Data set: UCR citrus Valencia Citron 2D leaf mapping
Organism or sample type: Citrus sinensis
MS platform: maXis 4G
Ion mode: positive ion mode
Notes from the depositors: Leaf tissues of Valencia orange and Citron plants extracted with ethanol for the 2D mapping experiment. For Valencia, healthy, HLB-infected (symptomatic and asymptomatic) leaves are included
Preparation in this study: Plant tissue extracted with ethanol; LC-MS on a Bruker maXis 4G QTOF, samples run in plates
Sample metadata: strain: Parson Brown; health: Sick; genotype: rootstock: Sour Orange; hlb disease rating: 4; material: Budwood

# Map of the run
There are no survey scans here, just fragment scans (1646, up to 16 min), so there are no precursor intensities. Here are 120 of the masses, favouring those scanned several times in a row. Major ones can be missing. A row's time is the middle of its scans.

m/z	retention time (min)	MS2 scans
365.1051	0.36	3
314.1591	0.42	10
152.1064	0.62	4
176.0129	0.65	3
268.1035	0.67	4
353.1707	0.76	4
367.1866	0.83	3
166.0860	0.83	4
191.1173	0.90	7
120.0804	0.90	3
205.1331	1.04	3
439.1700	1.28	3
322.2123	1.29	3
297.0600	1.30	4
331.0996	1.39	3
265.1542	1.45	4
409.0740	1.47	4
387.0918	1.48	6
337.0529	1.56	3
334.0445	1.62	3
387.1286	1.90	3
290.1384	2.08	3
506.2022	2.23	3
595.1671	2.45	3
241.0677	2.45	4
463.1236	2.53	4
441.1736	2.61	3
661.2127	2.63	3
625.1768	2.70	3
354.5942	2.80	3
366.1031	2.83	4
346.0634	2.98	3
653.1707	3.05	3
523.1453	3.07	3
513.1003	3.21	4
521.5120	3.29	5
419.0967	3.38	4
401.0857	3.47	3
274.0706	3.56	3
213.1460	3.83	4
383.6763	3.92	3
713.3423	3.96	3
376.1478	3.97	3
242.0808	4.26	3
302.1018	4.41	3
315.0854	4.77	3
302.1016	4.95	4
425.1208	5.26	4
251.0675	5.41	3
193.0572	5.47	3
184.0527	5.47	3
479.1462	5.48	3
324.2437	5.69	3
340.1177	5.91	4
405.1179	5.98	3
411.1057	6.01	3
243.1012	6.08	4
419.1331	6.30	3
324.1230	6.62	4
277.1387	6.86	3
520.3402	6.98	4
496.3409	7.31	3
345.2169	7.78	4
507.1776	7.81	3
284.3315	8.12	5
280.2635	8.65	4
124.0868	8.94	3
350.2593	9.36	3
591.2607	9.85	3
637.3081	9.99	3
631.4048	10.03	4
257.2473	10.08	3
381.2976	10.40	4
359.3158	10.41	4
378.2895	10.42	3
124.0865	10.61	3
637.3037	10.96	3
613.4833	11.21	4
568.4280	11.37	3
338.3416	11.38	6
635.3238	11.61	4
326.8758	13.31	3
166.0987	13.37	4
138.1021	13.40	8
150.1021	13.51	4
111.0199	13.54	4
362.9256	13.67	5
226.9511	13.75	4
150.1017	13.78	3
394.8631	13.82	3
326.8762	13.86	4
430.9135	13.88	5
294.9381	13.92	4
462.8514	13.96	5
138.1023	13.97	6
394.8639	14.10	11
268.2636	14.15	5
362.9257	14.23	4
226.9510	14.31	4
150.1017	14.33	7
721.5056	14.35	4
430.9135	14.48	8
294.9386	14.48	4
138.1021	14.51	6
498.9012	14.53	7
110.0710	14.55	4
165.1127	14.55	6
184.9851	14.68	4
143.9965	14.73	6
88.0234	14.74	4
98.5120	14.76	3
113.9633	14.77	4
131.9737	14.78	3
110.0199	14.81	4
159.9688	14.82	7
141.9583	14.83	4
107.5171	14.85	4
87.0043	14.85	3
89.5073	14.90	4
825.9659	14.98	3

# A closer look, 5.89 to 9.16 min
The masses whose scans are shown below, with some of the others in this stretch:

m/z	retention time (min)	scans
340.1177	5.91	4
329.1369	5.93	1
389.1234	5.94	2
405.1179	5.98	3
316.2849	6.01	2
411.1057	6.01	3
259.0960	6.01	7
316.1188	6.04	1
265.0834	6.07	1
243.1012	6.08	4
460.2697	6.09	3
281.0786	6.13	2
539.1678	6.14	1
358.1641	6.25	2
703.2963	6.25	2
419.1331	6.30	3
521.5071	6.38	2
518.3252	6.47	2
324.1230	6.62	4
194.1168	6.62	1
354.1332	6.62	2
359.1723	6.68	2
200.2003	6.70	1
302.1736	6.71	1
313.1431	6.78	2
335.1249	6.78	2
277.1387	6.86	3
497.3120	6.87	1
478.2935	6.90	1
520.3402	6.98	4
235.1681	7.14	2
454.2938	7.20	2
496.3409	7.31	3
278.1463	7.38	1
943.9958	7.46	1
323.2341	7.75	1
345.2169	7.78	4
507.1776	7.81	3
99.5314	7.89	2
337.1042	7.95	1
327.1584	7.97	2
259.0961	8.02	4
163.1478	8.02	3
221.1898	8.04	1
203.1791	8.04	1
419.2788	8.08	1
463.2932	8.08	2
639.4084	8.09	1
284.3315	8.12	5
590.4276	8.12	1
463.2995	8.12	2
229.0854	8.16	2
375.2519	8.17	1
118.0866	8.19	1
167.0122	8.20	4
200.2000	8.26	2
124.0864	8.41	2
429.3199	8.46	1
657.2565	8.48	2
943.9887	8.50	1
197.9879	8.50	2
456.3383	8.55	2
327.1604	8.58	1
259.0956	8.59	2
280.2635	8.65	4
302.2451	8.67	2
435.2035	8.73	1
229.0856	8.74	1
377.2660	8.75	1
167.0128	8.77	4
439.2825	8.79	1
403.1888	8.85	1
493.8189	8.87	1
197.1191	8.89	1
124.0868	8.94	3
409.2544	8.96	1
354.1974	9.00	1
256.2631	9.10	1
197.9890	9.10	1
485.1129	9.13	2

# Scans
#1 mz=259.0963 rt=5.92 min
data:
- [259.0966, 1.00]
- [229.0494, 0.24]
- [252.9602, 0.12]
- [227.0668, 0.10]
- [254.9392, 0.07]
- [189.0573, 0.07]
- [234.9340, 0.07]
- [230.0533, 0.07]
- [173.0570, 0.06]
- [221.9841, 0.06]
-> Best ion formula, uncertain: C15H15O4+.

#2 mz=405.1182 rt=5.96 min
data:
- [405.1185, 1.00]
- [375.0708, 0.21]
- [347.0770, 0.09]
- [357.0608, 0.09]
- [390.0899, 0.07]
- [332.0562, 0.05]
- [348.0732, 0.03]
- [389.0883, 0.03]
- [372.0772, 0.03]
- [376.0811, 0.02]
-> C20H21O9+; most likely C20H20O9 as [M+H]+. No structure assigned. Class: Flavonoids.
Fragment ions: 347.0770 C17H15O8+ loss of C3H6O; 357.0608 C18H13O8+; 375.0708 C18H15O9+ loss of C2H6; 389.0883 C19H17O9+ loss of CH4; 405.1185 C20H21O9+ precursor
Structure candidates for C20H20O9 [M+H]+, most likely first: COc1ccc(-c2oc3c(OC)c(OC)c(O)c(O)c3c(=O)c2OC)cc1OC (0.16); 5,7-Dihydroxy-3,6,8,3',4'-pentamethoxyflavone, COc1ccc(-c2oc3c(OC)c(O)c(OC)c(O)c3c(=O)c2OC)cc1OC (0.11); 3,5-dihydroxy-6,7,8,3',4'-pentamethoxyflavone, COc1ccc(-c2oc3c(OC)c(OC)c(OC)c(O)c3c(=O)c2O)cc1OC (0.04); not listed (0.69)

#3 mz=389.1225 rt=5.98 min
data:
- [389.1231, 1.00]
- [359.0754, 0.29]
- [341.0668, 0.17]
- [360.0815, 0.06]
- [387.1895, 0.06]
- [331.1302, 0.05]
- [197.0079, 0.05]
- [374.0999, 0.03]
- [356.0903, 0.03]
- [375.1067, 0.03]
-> Formula C20H20O8, ion [M+H]+. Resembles 5-Demethylnobiletin (COc1ccc(-c2cc(=O)c3c(O)c(OC)c(OC)c(OC)c3o2)cc1OC) but not peak for peak; possibly an isomer. (Phenylpropanoids and polyketides / Flavonoids).
Fragment ions: 197.0079 C8H5O6+ loss of C12H16O2; 341.0668 C18H13O7+; 359.0754 C18H15O8+ loss of C2H6; 389.1231 C20H21O8+ precursor

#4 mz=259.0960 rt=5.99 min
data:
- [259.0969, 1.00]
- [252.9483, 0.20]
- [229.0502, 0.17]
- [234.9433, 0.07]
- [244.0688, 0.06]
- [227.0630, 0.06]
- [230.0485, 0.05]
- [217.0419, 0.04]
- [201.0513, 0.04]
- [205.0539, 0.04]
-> Best ion formula, uncertain: C15H15O4+.

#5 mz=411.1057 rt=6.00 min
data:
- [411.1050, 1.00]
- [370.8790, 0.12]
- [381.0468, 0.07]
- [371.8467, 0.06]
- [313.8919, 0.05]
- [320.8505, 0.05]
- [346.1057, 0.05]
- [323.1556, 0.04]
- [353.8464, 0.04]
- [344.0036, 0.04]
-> Elutes with scan 3, and together they fit one molecule, C20H20O8, as [M+H]+ there and [M+Na]+ here. The ion is then C20H20NaO8+.

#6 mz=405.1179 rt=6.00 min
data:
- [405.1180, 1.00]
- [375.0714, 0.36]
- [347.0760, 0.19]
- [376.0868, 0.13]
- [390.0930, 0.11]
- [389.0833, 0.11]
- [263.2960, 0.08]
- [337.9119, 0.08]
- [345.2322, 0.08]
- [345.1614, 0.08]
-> C20H21O9+; most likely C20H20O9 as [M+H]+. No structure assigned.

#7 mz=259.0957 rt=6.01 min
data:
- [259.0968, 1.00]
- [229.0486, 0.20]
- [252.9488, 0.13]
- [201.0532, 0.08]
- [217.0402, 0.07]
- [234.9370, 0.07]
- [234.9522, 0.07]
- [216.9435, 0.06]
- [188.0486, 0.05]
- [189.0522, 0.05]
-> Best ion formula, uncertain: C15H15O4+.

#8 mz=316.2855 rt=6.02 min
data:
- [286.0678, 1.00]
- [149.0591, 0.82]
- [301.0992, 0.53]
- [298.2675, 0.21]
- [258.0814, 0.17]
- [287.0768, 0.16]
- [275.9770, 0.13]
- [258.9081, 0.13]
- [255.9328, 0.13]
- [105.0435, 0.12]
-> Best ion formula, uncertain: C18H38NO3+. A better scan would help confirm this.

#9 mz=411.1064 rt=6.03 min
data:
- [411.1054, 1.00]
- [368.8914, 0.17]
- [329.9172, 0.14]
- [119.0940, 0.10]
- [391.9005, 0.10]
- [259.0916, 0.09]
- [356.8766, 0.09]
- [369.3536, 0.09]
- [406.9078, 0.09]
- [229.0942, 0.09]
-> Comes out with scan 3, and together they fit one molecule, C20H20O8, as [M+H]+ there and [M+Na]+ here. That would make the ion C20H20NaO8+.

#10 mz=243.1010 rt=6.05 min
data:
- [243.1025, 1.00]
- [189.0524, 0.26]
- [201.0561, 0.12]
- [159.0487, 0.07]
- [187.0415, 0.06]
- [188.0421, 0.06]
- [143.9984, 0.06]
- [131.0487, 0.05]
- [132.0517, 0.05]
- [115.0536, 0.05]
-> Composition C15H15O3+; not identified further.

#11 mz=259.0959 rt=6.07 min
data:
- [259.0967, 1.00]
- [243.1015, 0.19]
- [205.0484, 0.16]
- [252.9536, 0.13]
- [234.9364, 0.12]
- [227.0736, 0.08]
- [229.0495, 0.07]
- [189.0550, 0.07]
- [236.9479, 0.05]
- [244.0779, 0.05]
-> Best ion formula, uncertain: C15H15O4+.

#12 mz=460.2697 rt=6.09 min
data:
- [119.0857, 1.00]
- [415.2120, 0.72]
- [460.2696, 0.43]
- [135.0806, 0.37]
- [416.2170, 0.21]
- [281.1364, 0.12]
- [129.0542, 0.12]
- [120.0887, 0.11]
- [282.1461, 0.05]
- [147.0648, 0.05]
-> Best ion formula, uncertain: C26H38NO6+.
Fragment ions: 119.0857 C9H11+; 129.0542 C6H9O3+; 135.0806 C9H11O+; 147.0648 C6H11O4+; 281.1364 C15H21O5+ loss of C11H17NO; 415.2120 C24H31O6+ loss of C2H7N; 460.2696 C26H38NO6+ precursor

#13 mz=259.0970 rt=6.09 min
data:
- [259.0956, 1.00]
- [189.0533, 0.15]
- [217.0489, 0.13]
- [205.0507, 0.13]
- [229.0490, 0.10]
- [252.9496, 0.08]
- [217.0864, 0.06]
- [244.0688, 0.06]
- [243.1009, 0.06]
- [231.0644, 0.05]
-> C15H15O4+; most likely C15H14O4 as [M+H]+. No structure assigned.
Fragment ions: 189.0533 C11H9O3+ loss of C4H6O; 205.0507 C11H9O4+ loss of C4H6; 217.0489 C12H9O4+ loss of C3H6; 217.0864 C13H13O3+ loss of C2H2O; 229.0490 C13H9O4+ loss of C2H6; 231.0644 C13H11O4+ loss of C2H4; 259.0956 C15H15O4+ precursor

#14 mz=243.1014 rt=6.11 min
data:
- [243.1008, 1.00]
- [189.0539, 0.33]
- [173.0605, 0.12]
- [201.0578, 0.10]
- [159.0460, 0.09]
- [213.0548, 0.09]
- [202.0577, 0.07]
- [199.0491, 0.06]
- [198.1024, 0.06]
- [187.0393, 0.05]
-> Composition C15H15O3+; not identified further.

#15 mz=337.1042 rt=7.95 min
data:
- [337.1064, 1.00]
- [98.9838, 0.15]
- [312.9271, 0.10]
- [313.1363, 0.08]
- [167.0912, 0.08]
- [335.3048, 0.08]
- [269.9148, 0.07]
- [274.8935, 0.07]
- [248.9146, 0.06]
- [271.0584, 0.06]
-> Best ion formula, uncertain: C18H18NaO5+. Another ion of the same compound would help confirm this.

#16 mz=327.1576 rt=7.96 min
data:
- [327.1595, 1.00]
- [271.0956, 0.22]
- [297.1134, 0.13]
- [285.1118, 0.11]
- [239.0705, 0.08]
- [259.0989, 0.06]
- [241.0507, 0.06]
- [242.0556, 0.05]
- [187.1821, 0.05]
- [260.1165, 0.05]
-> Best ion formula, uncertain: C20H23O4+.

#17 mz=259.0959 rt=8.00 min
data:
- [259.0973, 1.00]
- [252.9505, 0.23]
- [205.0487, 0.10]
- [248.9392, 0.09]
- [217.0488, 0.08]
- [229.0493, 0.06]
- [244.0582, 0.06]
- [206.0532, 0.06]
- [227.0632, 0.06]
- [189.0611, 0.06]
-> Best ion formula, uncertain: C15H15O4+.

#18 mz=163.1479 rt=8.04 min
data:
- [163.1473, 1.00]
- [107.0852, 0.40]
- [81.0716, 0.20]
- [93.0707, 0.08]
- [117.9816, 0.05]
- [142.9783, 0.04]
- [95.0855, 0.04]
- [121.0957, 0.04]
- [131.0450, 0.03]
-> Composition C12H19+; not identified further. A better scan would help confirm this.
Fragment ions: 93.0707 C7H9+ loss of C5H10; 95.0855 C7H11+ loss of C5H8; 107.0852 C8H11+ loss of C4H8; 163.1473 C12H19+ precursor

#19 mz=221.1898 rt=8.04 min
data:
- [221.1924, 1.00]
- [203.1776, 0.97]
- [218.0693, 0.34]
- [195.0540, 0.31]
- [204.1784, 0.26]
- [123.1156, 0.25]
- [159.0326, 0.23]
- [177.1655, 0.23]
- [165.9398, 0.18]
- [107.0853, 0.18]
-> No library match. No confident formula. Fragments with one fitting formula: 107.0853 C8H11+.

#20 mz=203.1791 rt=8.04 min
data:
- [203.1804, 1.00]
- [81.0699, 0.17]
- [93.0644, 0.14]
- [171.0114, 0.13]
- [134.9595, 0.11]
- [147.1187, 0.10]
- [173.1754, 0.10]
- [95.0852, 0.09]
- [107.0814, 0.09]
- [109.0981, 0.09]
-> Composition C15H23+; not identified further.

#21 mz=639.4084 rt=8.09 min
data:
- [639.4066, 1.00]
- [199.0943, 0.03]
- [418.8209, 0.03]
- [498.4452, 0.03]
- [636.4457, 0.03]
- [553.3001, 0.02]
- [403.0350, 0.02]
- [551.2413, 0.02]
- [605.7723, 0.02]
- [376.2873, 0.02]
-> Composition C33H60NaO10+; not identified further. Another ion of the same compound would help confirm this.

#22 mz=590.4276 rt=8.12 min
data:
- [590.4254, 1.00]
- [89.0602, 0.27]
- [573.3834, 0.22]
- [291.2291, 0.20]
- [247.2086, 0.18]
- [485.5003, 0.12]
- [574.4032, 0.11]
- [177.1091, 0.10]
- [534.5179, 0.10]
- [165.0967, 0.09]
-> Best ion formula, uncertain: C31H60NO9+.

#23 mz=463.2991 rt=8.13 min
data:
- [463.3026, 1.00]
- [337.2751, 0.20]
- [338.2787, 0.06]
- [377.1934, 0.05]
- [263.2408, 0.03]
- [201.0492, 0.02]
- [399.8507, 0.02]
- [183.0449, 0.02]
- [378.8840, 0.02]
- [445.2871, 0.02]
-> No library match. Candidate ion formulas, none certain: C22H43N2O8+, score 0.17.

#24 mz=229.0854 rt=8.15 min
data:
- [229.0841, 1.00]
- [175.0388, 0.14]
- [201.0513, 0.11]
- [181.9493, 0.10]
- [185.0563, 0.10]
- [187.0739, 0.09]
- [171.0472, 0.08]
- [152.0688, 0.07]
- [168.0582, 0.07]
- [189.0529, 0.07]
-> Composition C14H13O3+; not identified further. A better scan would help confirm this.

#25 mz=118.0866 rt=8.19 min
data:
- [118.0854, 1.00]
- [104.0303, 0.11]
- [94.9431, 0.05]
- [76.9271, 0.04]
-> Best ion formula, uncertain: C5H12NO2+.

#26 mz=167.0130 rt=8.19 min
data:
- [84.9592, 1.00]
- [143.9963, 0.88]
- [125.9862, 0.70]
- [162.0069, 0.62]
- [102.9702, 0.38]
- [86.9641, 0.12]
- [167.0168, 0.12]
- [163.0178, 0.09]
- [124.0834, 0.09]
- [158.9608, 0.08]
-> Likely inorganic or metal-containing ion.

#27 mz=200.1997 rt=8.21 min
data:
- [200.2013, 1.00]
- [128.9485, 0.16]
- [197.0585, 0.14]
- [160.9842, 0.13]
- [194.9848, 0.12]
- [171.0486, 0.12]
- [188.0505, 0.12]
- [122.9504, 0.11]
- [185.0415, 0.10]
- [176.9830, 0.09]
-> Best ion formula, uncertain: C12H26NO+. A better scan would help confirm this.

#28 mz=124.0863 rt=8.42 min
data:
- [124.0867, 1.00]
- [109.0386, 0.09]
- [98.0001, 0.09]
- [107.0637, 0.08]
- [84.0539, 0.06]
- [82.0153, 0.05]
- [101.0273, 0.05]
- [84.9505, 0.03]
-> Composition C6H10N3+; not identified further. A better scan would help confirm this.

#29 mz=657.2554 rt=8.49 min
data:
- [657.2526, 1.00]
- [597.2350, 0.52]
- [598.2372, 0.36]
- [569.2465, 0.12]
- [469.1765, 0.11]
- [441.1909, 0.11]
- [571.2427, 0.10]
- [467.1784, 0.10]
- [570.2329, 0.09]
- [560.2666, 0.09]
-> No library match. No confident formula. Mass differences fit C2H4O2 to 597.2350.

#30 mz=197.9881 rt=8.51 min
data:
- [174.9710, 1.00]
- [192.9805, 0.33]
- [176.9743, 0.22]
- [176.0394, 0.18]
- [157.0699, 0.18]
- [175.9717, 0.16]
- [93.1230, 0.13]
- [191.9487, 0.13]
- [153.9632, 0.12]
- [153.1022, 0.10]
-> Likely inorganic or metal-containing ion. A better scan would help confirm this.

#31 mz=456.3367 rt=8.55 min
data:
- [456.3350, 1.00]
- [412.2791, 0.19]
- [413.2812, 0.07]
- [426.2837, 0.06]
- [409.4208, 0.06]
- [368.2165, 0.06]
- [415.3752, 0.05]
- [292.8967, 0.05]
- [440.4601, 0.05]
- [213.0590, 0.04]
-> Best ion formula, uncertain: C31H42N3+.

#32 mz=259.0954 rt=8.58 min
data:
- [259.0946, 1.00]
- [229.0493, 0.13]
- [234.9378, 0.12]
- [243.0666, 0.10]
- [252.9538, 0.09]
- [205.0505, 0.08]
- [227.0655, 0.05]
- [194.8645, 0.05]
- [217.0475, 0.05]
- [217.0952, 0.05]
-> Best ion formula, uncertain: C15H15O4+.

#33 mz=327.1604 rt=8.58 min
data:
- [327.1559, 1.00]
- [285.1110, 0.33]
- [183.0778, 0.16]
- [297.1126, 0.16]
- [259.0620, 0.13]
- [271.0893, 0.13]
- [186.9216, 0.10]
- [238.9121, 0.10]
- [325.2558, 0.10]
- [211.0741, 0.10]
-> Best ion formula, uncertain: C20H23O4+. A better scan would help confirm this.

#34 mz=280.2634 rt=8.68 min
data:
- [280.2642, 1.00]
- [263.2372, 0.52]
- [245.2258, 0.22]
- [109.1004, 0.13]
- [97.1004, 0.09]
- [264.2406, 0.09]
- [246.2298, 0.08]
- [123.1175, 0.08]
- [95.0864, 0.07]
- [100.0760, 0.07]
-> Likely the lipid FA 18:2 amide (C18H33NO, [M+H]+).
Fragment ions: 95.0864 C7H11+ loss of C11H23NO; 97.1004 C7H13+ loss of C11H21NO; 100.0760 C5H10NO+ loss of C13H24; 109.1004 C8H13+ loss of C10H21NO; 123.1175 C9H15+ loss of C9H19NO; 245.2258 C18H29+ loss of H2O + NH3; 263.2372 C18H31O+ loss of NH3; 280.2642 C18H34NO+ precursor

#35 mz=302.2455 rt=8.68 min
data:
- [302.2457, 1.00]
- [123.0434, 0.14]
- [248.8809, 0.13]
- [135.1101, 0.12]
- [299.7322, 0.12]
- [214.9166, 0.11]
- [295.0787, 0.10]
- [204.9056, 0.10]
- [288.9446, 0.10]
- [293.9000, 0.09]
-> Comes out with scan 34, and together they fit one molecule, C18H33NO, as [M+H]+ there and [M+Na]+ here. So this ion is probably C18H33NNaO+.

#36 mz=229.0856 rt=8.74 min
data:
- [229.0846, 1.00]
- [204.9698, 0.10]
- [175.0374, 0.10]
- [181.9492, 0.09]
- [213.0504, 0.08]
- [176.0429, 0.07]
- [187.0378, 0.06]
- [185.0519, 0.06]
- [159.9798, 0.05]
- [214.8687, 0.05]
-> Best ion formula, uncertain: C14H13O3+.

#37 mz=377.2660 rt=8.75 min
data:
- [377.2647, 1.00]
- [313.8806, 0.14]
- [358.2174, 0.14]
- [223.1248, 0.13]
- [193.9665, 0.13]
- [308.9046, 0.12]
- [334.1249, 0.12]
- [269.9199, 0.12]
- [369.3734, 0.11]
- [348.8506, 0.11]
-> Composition C21H38NaO4+; not identified further. Another ion of the same compound would help confirm this. Much of the strong signal is not assigned to this ion.

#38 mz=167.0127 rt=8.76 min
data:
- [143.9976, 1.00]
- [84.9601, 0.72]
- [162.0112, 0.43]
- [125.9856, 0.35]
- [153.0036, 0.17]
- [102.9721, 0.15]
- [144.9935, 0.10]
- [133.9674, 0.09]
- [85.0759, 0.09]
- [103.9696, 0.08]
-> Likely inorganic or metal-containing ion.

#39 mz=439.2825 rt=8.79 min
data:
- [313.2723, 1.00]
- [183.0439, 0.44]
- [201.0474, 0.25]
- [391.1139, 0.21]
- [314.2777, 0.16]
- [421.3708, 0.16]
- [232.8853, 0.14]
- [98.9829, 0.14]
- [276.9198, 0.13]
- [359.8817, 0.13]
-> Best ion formula, uncertain: C21H44O7P+. Much of the strong signal is not assigned to this ion.

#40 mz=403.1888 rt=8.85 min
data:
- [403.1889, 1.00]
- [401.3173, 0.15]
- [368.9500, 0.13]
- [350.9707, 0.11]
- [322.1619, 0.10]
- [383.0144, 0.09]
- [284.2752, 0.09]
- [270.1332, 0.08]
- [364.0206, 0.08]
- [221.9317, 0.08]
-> Best ion formula, uncertain: C24H28NaO4+. Another ion of the same compound would help confirm this.

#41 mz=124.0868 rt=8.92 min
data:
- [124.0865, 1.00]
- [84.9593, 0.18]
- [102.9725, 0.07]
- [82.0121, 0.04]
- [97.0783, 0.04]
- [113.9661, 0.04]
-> Best ion formula, uncertain: C6H10N3+. A better scan would help confirm this.

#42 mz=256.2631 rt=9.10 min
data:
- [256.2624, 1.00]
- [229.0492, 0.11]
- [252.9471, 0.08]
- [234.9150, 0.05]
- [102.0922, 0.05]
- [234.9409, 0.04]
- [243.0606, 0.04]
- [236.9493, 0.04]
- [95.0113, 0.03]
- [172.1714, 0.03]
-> Best ion formula, uncertain: C16H34NO+. A better scan would help confirm this.

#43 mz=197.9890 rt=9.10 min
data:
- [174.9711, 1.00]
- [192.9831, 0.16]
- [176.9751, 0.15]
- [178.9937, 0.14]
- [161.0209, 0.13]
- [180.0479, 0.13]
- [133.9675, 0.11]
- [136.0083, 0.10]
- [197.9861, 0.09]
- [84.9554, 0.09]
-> Likely inorganic or metal-containing ion. A better scan would help confirm this.

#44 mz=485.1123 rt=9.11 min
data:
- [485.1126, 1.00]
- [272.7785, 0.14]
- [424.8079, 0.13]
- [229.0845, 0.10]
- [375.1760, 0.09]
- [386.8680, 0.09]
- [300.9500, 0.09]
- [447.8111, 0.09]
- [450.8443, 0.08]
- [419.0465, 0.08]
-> Composition C23H21F3N2NaO3S+; not identified further. Another ion of the same compound would help confirm this.

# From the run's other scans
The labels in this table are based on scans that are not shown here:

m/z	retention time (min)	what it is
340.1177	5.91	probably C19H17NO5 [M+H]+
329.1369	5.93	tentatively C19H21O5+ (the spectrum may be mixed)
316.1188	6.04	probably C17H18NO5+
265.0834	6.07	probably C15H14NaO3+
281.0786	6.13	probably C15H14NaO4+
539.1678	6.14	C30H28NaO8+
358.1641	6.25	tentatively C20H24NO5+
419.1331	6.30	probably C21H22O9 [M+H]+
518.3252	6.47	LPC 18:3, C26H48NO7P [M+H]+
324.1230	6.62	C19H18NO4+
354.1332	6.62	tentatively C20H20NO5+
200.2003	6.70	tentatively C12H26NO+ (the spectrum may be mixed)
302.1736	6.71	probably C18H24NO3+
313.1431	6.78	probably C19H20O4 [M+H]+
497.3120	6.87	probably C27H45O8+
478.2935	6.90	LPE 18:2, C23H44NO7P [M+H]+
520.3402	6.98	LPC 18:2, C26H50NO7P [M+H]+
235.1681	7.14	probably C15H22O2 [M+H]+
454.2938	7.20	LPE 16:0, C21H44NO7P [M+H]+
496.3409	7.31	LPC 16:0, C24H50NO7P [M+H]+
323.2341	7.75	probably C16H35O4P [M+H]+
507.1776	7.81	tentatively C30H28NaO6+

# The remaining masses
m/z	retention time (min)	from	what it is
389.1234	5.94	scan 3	tentatively 5-Demethylnobiletin or an isomer, C20H20O8 [M+H]+
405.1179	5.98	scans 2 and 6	probably C20H20O9 [M+H]+
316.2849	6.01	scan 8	tentatively C18H38NO3+
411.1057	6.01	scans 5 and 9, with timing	probably [M+Na]+ of the molecule that gives 389.1234 (tentatively 5-Demethylnobiletin or an isomer)
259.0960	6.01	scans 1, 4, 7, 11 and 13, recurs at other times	probably C15H14O4 [M+H]+ (perhaps background, or a peak's tail)
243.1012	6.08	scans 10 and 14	probably C15H15O3+
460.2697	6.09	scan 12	tentatively C26H38NO6+
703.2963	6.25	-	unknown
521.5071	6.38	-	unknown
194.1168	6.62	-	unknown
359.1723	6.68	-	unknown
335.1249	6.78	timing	probably [M+Na]+ of the molecule that gives 313.1431 (C19H20O4)
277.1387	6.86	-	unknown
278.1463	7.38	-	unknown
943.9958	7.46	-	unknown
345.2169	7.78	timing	probably [M+Na]+ of the molecule that gives 323.2341 (C16H35O4P)
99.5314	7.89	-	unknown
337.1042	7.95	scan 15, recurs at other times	tentatively C18H18NaO5+ (perhaps background, or a peak's tail)
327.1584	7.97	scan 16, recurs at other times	tentatively C20H23O4+ (perhaps background, or a peak's tail)
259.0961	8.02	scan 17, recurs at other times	tentatively C15H15O4+ (perhaps background, or a peak's tail)
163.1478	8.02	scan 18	probably C12H19+
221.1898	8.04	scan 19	unknown
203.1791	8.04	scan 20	probably C15H23+
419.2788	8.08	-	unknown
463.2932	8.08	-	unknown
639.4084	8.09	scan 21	probably C33H60NaO10+
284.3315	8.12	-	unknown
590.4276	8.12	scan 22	tentatively C31H60NO9+
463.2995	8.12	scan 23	unknown
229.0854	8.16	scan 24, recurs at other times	probably C14H13O3+ (perhaps background, or a peak's tail)
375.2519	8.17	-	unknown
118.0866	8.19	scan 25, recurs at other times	tentatively C5H12NO2+ (perhaps background, or a peak's tail)
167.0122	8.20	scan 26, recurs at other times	probably an inorganic or metal-containing ion (perhaps background, or a peak's tail)
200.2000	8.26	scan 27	tentatively C12H26NO+
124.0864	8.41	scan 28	probably C6H10N3+
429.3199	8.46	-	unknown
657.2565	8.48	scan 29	unknown
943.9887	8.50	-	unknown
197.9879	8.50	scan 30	probably an inorganic or metal-containing ion
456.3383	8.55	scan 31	tentatively C31H42N3+
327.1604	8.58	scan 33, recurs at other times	tentatively C20H23O4+ (perhaps background, or a peak's tail)
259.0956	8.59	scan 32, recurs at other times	tentatively C15H15O4+ (perhaps background, or a peak's tail)
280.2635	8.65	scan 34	likely FA 18:2 amide, C18H33NO [M+H]+
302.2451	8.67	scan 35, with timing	probably [M+Na]+ of the molecule that gives 280.2635 (likely FA 18:2 amide)
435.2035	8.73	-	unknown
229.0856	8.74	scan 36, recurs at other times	tentatively C14H13O3+ (perhaps background, or a peak's tail)
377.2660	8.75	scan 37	probably C21H38NaO4+ (the spectrum may be mixed)
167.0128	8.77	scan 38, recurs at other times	probably an inorganic or metal-containing ion (perhaps background, or a peak's tail)
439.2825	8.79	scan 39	tentatively C21H44O7P+ (the spectrum may be mixed)
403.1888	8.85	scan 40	tentatively C24H28NaO4+
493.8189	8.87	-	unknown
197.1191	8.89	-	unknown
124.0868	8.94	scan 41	tentatively C6H10N3+
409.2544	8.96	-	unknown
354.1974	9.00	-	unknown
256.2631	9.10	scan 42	tentatively C16H34NO+
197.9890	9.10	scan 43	probably an inorganic or metal-containing ion
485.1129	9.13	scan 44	probably C23H21F3N2NaO3S+

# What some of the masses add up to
- At 5.94 min, 2 masses probably come from one molecule, tentatively 5-Demethylnobiletin or an isomer (C20H20O8): 389.1234 [M+H]+ and 411.1057 [M+Na]+.
- At 6.78 min, 2 masses probably come from one molecule, C19H20O4: 313.1431 [M+H]+ and 335.1249 [M+Na]+.
- At 7.75 min, 2 masses probably come from one molecule, C16H35O4P: 323.2341 [M+H]+ and 345.2169 [M+Na]+.
- At 8.65 min, 2 masses probably come from one molecule, likely FA 18:2 amide (C18H33NO): 280.2635 [M+H]+ and 302.2451 [M+Na]+.